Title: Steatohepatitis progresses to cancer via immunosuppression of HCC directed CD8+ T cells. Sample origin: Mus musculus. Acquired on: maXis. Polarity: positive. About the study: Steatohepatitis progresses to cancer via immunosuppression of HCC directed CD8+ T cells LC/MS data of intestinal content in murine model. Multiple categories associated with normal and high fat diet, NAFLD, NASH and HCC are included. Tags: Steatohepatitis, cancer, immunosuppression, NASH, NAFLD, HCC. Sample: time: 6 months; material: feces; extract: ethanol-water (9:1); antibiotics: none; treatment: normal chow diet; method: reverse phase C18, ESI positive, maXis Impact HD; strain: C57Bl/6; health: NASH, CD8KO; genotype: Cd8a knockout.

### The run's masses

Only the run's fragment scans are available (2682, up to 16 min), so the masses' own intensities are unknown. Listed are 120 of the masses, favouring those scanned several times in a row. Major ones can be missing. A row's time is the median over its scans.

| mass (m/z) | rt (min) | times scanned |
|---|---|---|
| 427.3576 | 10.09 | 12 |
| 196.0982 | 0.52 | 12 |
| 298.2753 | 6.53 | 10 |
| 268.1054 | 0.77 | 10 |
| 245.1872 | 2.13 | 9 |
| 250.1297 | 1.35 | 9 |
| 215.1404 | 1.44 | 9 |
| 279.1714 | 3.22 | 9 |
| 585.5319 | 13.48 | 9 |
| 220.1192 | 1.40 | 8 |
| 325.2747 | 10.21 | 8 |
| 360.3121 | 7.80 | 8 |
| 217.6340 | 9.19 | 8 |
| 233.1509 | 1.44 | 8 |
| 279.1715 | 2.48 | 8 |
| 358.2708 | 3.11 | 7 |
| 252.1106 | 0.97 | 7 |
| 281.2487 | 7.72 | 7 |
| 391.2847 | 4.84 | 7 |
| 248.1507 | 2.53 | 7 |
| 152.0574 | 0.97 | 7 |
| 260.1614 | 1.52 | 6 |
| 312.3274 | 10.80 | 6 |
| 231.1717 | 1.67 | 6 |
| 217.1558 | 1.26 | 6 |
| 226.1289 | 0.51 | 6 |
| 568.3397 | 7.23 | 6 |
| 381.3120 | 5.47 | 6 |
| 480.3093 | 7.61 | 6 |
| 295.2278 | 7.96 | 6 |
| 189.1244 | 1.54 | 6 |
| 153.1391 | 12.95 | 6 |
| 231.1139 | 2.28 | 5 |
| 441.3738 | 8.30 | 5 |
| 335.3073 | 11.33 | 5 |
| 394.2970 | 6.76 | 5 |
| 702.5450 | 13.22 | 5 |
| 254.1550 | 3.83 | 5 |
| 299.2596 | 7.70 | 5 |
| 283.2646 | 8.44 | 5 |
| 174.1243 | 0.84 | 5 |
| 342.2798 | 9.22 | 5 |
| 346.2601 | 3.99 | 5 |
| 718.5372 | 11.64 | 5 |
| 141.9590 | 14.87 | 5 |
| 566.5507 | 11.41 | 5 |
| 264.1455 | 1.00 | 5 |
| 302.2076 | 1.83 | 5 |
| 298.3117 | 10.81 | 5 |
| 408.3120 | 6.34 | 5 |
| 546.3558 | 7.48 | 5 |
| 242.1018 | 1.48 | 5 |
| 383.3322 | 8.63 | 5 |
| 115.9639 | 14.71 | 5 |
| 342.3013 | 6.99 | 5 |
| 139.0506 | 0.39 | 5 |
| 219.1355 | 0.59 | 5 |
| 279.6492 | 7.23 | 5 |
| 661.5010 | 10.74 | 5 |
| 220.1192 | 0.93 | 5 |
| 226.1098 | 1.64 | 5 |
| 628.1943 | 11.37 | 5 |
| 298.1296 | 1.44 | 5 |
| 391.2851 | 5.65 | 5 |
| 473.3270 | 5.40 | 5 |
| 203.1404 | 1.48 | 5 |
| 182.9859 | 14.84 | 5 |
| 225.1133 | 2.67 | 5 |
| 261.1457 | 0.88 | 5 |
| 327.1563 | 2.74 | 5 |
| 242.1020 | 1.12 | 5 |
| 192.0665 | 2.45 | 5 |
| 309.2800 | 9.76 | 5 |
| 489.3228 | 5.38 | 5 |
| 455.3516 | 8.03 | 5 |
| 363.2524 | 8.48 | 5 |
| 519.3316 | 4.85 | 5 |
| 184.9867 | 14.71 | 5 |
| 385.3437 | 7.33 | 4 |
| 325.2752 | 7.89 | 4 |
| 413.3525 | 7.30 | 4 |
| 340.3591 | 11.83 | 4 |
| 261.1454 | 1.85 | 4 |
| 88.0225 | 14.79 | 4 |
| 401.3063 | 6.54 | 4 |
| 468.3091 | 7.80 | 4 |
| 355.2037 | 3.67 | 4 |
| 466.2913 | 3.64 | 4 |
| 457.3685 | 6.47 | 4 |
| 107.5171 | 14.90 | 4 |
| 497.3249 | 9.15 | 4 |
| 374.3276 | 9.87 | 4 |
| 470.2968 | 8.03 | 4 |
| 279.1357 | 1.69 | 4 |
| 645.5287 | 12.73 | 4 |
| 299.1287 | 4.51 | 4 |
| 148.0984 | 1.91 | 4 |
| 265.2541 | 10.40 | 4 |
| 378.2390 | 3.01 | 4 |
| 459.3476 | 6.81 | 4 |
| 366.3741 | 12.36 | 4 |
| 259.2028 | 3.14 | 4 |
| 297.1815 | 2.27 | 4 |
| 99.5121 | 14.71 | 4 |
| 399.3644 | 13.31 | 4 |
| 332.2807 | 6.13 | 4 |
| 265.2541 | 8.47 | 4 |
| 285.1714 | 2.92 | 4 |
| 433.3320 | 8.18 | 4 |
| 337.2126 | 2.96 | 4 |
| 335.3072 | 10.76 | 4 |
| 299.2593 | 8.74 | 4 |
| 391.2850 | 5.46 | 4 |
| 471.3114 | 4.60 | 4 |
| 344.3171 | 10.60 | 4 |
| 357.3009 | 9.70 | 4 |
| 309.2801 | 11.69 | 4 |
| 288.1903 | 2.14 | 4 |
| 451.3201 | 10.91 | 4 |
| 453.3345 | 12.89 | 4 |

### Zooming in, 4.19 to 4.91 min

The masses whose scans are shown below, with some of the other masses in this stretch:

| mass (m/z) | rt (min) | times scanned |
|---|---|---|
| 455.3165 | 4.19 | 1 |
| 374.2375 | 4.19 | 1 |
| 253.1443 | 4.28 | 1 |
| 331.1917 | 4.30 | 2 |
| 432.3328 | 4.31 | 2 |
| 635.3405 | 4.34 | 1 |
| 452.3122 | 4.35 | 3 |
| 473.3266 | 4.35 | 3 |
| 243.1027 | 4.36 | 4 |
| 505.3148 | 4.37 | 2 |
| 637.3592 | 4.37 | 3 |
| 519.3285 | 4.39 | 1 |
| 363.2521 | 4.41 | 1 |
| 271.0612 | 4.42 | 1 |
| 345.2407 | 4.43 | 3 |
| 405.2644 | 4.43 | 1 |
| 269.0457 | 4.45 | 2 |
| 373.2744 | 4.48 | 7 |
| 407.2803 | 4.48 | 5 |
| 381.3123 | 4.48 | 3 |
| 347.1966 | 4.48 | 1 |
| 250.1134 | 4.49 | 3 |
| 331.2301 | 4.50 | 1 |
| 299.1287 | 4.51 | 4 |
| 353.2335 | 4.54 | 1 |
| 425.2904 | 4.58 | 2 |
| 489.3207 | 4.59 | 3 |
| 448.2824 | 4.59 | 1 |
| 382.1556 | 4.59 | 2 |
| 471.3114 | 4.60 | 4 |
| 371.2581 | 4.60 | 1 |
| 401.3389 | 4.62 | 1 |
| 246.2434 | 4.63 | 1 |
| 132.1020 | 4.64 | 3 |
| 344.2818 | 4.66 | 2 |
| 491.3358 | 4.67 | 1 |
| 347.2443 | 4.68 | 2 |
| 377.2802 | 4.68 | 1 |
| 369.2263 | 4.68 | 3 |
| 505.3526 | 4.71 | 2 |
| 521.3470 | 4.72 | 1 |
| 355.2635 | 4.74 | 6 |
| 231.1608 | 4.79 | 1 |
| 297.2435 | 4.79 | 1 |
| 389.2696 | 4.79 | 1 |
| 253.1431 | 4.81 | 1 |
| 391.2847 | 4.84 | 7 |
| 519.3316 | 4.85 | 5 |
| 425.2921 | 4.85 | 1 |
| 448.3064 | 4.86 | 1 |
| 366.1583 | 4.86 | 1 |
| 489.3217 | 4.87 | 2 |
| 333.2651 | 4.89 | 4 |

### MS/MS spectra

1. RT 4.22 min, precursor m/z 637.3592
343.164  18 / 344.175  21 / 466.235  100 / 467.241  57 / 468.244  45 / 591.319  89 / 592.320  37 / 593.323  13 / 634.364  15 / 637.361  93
Best ion formula, uncertain: C35H49N4O7+.
Fragment ions:
344.175 C22H22N3O+
466.235 C26H32N3O5+ (C9H17NO2 lost)
467.241 C28H35O6+ (C7H14N4O lost)
591.319 C33H43N4O6+ (C2H6O lost)
637.361 C35H49N4O7+ precursor

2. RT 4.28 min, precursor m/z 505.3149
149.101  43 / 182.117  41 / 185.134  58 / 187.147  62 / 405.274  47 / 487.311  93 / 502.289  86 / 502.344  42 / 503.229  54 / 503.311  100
Best ion formula, uncertain: C29H45O7+. This scan alone may not settle the call.

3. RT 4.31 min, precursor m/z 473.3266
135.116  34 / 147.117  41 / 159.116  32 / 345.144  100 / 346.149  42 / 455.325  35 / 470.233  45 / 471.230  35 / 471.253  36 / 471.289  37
The ion is C29H45O5+. This scan alone may not settle the call. Much of the strong signal is not assigned to this ion.

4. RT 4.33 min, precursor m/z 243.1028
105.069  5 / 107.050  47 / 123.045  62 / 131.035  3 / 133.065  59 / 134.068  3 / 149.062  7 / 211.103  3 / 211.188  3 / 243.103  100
[M+H]+ of Equol (C15H14O3); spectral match. Oc1ccc(C2COc3cc(O)ccc3C2)cc1. Belongs to Phenylpropanoids and polyketides / Isoflavonoids.
Fragment ions:
105.069 C8H9+ (C7H6O3 lost)
107.050 C7H7O+ hydroxybenzyl
123.045 C7H7O2+ (C8H8O lost)
133.065 C9H9O+ (C6H6O2 lost)
243.103 C15H15O3+ precursor

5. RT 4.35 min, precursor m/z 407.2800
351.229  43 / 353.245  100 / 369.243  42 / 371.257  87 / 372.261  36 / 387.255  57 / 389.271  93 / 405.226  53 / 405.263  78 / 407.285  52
Precursor loses H2O to 389.271, 2 H2O to 371.257.

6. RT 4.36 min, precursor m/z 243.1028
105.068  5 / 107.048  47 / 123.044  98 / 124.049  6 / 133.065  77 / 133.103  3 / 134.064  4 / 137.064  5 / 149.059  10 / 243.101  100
The ion is C15H15O3+. This scan alone may not settle the call.
Fragment ions:
123.044 C7H7O2+ (C8H8O lost)
133.065 C9H9O+ (C6H6O2 lost)
149.059 C9H9O2+ (C6H6O lost)
243.101 C15H15O3+ precursor
Ranked candidates for C15H14O3 [M+H]+:
Equol, Oc1ccc(C2COc3cc(O)ccc3C2)cc1 0.20
none of these 0.80

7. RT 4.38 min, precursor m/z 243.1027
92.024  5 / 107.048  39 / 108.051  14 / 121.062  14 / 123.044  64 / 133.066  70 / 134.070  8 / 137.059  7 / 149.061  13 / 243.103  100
[M+H]+ of C15H14O3, probably Equol, Oc1ccc(C2COc3cc(O)ccc3C2)cc1. Likely class: Isoflavonoids.
Fragment ions:
107.048 C7H7O+ hydroxybenzyl
123.044 C7H7O2+ (C8H8O lost)
133.066 C9H9O+ (C6H6O2 lost)
137.059 C8H9O2+ (C7H6O lost)
149.061 C9H9O2+ (*C1COc2cc(O)ccc2C1)
243.103 C15H15O3+ precursor
Ranked candidates for C15H14O3 [M+H]+:
Equol, Oc1ccc(C2COc3cc(O)ccc3C2)cc1 0.85
none of these 0.15

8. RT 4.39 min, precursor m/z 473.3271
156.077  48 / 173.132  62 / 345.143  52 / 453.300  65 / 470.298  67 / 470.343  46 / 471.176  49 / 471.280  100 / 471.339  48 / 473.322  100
Not annotated.

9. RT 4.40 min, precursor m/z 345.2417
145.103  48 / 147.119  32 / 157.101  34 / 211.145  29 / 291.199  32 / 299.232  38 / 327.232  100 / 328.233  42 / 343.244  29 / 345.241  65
Precursor loses H2O to 327.232.

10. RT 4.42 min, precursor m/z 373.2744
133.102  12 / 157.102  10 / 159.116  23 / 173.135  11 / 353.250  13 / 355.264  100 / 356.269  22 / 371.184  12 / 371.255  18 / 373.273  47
The ion is C24H37O3+. Likely class: Steroids and steroid derivatives.
Fragment ions:
133.102 C10H13+
157.102 C12H13+
355.264 C24H35O2+ (H2O lost)
373.273 C24H37O3+ precursor

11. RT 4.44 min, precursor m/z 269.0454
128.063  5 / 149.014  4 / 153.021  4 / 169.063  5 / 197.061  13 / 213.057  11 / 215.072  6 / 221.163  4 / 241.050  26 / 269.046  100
The ion is C15H9O5+.

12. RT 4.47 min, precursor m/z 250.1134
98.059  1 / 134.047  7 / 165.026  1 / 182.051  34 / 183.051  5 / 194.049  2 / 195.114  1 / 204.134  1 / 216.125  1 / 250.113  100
Ion C11H16N5S+, likely [M+H]+ of C11H15N5S; structure open. Likely class: Imidazopyrimidines.
Fragment ions:
134.047 C5H4N5+ (C6H12S lost)
182.051 C6H8N5S+ (C5H8 lost)
194.049 C7H8N5S+ (C4H8 lost)
250.113 C11H16N5S+ precursor
Ranked candidates for C11H15N5S [M+H]+:
N-(3-methylbut-2-enyl)-2-methylsulfanyl-7H-purin-6-amine, CSc1nc(NCC=C(C)C)c2[nH]cnc2n1 0.34
none of these 0.66

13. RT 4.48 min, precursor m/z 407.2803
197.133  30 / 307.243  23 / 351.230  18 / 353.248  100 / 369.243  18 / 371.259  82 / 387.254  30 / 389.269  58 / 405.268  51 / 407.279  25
The ion is C24H39O5+. Likely class: Steroids and steroid derivatives.
Fragment ions:
197.133 C15H17+
307.243 C23H31+
353.248 C24H33O2+ (3 H2O lost)
371.259 C24H35O3+ (2 H2O lost)
389.269 C24H37O4+ (H2O lost)
407.279 C24H39O5+ precursor

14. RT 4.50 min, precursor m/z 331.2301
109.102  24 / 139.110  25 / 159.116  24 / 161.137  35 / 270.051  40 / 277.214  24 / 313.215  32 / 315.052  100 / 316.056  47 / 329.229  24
Best ion formula, uncertain: C21H31O3+. This scan alone may not settle the call.

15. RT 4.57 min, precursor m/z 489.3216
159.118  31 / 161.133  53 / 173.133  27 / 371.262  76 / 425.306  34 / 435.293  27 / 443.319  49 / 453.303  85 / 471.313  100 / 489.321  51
The ion is C29H45O6+.
Fragment ions:
159.118 C12H15+
161.133 C12H17+
173.133 C13H17+
371.262 C24H35O3+ (C5H10O3 lost)
425.306 C28H41O3+ (CH2O2 + H2O lost)
435.293 C29H39O3+ (3 H2O lost)
443.319 C28H43O4+ (CH2O2 lost)
453.303 C29H41O4+ (2 H2O lost)
471.313 C29H43O5+ (H2O lost)
489.321 C29H45O6+ precursor

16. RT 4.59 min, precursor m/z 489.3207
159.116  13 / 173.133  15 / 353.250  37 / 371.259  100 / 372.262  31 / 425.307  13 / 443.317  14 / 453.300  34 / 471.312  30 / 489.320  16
The ion is C29H45O6+.
Fragment ions:
159.116 C12H15+
173.133 C13H17+
353.250 C24H33O2+ (C5H12O4 lost)
371.259 C24H35O3+ (C5H10O3 lost)
425.307 C28H41O3+ (CH2O2 + H2O lost)
443.317 C28H43O4+ (CH2O2 lost)
453.300 C29H41O4+ (2 H2O lost)
471.312 C29H43O5+ (H2O lost)
489.320 C29H45O6+ precursor

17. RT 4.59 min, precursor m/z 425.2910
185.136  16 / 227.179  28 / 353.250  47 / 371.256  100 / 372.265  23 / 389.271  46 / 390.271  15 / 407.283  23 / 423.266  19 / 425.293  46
Ion C24H41O6+, likely [M+H]+ of C24H40O6; structure open. Likely class: Steroids and steroid derivatives.
Fragment ions:
227.179 C17H23+
353.250 C24H33O2+
371.256 C24H35O3+ (3 H2O lost)
389.271 C24H37O4+ (2 H2O lost)
407.283 C24H39O5+ (H2O lost)
425.293 C24H41O6+ precursor

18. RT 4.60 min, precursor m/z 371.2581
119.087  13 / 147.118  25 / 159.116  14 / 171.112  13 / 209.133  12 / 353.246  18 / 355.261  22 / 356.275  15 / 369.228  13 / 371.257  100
Best ion formula, uncertain: C24H35O3+. Possibly formed in the source.

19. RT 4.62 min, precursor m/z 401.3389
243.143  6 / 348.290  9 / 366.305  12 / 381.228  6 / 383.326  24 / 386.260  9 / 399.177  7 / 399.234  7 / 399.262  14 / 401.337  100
The ion is C22H45N2O4+. This scan alone may not settle the call.

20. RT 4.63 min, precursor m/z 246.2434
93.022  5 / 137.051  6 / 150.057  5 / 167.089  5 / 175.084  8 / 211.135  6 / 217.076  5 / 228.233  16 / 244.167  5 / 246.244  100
Best ion formula, uncertain: C14H32NO2+.

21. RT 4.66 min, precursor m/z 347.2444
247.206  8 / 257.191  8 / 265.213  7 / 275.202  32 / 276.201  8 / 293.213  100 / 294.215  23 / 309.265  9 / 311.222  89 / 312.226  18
Ion C18H35O6+, likely [M+H]+ of C18H34O6; structure open. Likely class: Fatty Acyls.
Fragment ions:
247.206 C17H27O+
257.191 C18H25O+
275.202 C18H27O2+
293.213 C18H29O3+ (3 H2O lost)
311.222 C18H31O4+ (2 H2O lost)
Ranked candidates for C18H34O6 [M+H]+:
Phloionic acid, O=C(O)CCCCCCCC(O)C(O)CCCCCCCC(=O)O 0.46
13-(2,3-dihydroxycyclopentyl)-6,7-dihydroxytridecanoic acid, O=C(O)CCCCC(O)C(O)CCCCCCC1CCC(O)C1O 0.03
none of these 0.51

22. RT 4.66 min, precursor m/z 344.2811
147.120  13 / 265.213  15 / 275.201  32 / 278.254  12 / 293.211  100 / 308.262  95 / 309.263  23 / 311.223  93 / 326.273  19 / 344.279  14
Best ion formula, uncertain: C19H38NO4+. Much of the strong signal is not assigned to this ion.

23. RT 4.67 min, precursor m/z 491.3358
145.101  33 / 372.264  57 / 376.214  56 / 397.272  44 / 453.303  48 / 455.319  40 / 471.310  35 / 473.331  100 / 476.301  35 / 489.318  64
Best ion formula, uncertain: C29H47O6+.

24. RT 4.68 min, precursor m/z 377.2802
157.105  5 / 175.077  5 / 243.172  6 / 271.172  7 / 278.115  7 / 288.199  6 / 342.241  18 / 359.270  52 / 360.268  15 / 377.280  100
Ion C22H37N2O3+, likely [M+H]+ of C22H36N2O3; structure open.
Fragment ions:
243.172 C12H23N2O3+ (C10H14 lost)
342.241 C22H32NO2+ (H2O + NH3 lost)
359.270 C22H35N2O2+ (H2O lost)
377.280 C22H37N2O3+ precursor

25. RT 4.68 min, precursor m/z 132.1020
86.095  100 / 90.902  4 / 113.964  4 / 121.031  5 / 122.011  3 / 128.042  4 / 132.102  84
Ion C6H14NO2+, likely [M+H]+ of C6H13NO2; structure open. Likely class: Carboxylic acids and derivatives.
Fragment ions:
86.095 C5H12N+ (CH2O2 lost)
132.102 C6H14NO2+ precursor
Ranked candidates for C6H13NO2 [M+H]+:
Isoleucine, CCC(C)C(N)C(=O)O 0.21
Leucine, CC(C)CC(N)C(=O)O 0.05
none of these 0.74

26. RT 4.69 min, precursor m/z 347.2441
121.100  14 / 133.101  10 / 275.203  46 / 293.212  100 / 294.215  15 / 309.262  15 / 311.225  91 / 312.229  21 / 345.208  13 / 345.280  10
Ion C18H35O6+, likely [M+H]+ of C18H34O6; structure open. Likely class: Fatty Acyls.
Fragment ions:
121.100 C9H13+
133.101 C10H13+
275.203 C18H27O2+
293.212 C18H29O3+ (3 H2O lost)
311.225 C18H31O4+ (2 H2O lost)
Ranked candidates for C18H34O6 [M+H]+:
Phloionic acid, O=C(O)CCCCCCCC(O)C(O)CCCCCCCC(=O)O 0.46
13-(2,3-dihydroxycyclopentyl)-6,7-dihydroxytridecanoic acid, O=C(O)CCCCC(O)C(O)CCCCCCC1CCC(O)C1O 0.03
none of these 0.51

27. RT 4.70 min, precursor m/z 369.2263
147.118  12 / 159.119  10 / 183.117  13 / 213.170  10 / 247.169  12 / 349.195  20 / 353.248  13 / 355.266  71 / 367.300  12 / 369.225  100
Comes out with scan 21, and the two masses fit one molecule, C18H34O6, as [M+H]+ there and [M+Na]+ here. The ion is then C18H34NaO6+.

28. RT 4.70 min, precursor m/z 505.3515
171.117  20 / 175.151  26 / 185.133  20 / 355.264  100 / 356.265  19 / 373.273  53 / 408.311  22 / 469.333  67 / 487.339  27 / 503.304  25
The ion is C30H49O6+.
Fragment ions:
171.117 C13H15+
185.133 C14H17+
355.264 C24H35O2+ (C6H14O4 lost)
373.273 C24H37O3+ (C6H12O3 lost)
469.333 C30H45O4+ (2 H2O lost)
487.339 C30H47O5+ (H2O lost)

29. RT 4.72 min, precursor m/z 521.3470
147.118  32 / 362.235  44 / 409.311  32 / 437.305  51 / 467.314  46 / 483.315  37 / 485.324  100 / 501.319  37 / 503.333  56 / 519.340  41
Best ion formula, uncertain: C30H49O7+.
Fragment ions:
147.118 C11H15+
409.311 C28H41O2+
437.305 C29H41O3+
467.314 C30H43O4+ (3 H2O lost)
485.324 C30H45O5+ (2 H2O lost)

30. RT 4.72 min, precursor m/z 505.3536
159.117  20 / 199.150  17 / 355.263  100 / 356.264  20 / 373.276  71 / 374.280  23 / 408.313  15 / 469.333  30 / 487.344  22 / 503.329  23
The ion is C30H49O6+. Likely class: Steroids and steroid derivatives.
Fragment ions:
159.117 C12H15+
199.150 C15H19+
355.263 C24H35O2+ (C6H14O4 lost)
373.276 C24H37O3+ (C6H12O3 lost)
469.333 C30H45O4+ (2 H2O lost)
487.344 C30H47O5+ (H2O lost)
Ranked candidates for C30H48O6 [M+H]+:
Myrianthic acid, CC1CCC2(C(=O)O)CCC3(C)C(=CCC4C5(C)CC(O)C(O)C(C)(CO)C5CCC43C)C2C1(C)O 0.04
Clethric acid, CC1CCC2(C(=O)O)CCC3(C)C(=CCC4C5(C)CCC(O)C(CO)(CO)C5CCC43C)C2C1(C)O 0.03
Arjungenin, CC1(C)CCC2(C(=O)O)CCC3(C)C(=CCC4C5(C)CC(O)C(O)C(C)(CO)C5CCC43C)C2C1O 0.03
none of these 0.90

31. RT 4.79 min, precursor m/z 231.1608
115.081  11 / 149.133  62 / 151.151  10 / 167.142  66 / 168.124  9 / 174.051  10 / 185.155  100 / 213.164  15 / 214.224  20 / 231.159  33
Best ion formula, uncertain: C12H23O4+.
Fragment ions:
149.133 C11H17+
185.155 C11H21O2+ (CH2O2 lost)
231.159 C12H23O4+ precursor

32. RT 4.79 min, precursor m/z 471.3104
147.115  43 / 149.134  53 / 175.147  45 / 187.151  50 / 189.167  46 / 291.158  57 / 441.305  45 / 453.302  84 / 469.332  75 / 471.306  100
Precursor loses H2O to 453.302.

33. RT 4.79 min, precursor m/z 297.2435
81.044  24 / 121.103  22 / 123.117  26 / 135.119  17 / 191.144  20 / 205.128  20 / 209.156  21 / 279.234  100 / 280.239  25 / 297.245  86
The ion is C18H33O3+.

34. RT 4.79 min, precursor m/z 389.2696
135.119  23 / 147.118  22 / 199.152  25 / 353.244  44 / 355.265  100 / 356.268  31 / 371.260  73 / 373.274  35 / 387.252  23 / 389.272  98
The ion is C24H37O4+. This scan alone may not settle the call.

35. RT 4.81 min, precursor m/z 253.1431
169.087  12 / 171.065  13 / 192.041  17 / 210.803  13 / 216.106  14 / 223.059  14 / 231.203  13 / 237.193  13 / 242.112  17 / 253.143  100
Best ion formula, uncertain: C12H22NaO4+. Another ion of the same compound would help confirm this. Much of the strong signal is not assigned to this ion.

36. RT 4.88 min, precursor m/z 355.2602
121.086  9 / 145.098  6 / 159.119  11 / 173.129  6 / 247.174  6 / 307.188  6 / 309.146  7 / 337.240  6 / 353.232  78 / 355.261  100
Best ion formula, uncertain: C22H36NaO2+. This scan alone may not settle the call.

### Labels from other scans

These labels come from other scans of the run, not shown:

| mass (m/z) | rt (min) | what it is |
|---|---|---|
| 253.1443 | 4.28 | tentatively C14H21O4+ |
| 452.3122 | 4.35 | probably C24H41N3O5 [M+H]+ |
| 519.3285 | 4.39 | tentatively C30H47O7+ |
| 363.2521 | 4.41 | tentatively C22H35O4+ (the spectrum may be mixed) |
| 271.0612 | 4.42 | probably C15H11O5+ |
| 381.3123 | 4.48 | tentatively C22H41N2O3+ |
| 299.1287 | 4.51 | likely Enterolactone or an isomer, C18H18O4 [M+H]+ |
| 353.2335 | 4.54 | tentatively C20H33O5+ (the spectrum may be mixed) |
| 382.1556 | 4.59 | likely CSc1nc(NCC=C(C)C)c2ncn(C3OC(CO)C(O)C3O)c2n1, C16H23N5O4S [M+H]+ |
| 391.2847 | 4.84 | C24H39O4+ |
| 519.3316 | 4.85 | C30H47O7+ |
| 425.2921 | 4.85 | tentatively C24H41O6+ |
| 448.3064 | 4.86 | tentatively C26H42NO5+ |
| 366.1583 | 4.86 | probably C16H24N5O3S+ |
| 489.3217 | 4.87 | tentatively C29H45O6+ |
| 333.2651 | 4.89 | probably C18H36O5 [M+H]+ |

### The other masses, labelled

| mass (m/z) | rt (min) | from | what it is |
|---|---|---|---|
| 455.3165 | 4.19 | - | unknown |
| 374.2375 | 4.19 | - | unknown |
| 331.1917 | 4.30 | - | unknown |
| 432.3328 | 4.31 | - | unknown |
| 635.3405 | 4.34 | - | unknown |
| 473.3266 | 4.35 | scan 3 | probably C29H45O5+ (the spectrum may be mixed) |
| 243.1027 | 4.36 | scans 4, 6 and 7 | putatively Equol, C15H14O3 [M+H]+ |
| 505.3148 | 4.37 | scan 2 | tentatively C29H45O7+ |
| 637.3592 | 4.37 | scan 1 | tentatively C35H49N4O7+ |
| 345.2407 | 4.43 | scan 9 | unknown |
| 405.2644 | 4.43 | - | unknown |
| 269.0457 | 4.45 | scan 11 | probably C15H9O5+ |
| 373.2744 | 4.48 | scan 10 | C24H37O3+ |
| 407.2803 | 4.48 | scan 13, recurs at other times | C24H39O5+ (perhaps background, or a peak's tail) |
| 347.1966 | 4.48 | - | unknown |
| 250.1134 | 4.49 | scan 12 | probably C11H15N5S [M+H]+ |
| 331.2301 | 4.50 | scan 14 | tentatively C21H31O3+ |
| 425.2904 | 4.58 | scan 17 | probably C24H40O6 [M+H]+ |
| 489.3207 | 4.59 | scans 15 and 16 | C29H45O6+ |
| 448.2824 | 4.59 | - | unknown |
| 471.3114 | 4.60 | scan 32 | unknown |
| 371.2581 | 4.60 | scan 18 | tentatively C24H35O3+ |
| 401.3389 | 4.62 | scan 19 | probably C22H45N2O4+ |
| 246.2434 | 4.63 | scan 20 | tentatively C14H32NO2+ |
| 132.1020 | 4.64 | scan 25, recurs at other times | probably C6H13NO2 [M+H]+ (perhaps background, or a peak's tail) |
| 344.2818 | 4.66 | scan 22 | tentatively C19H38NO4+ (the spectrum may be mixed) |
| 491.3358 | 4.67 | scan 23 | tentatively C29H47O6+ |
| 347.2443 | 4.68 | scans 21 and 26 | probably C18H34O6 [M+H]+ |
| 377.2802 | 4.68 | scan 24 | probably C22H36N2O3 [M+H]+ |
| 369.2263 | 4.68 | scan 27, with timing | probably [M+Na]+ of the molecule that gives 347.2443 (C18H34O6) |
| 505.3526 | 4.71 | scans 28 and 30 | C30H49O6+ |
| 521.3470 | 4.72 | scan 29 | tentatively C30H49O7+ |
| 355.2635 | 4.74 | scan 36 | tentatively C22H36NaO2+ |
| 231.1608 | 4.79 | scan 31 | tentatively C12H23O4+ |
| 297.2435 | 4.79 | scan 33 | probably C18H33O3+ |
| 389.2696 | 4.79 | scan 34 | probably C24H37O4+ |
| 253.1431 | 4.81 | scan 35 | tentatively C12H22NaO4+ (the spectrum may be mixed) |

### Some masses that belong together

- At 4.68 min, 2 masses probably come from one molecule, C18H34O6: 347.2443 [M+H]+ and 369.2263 [M+Na]+.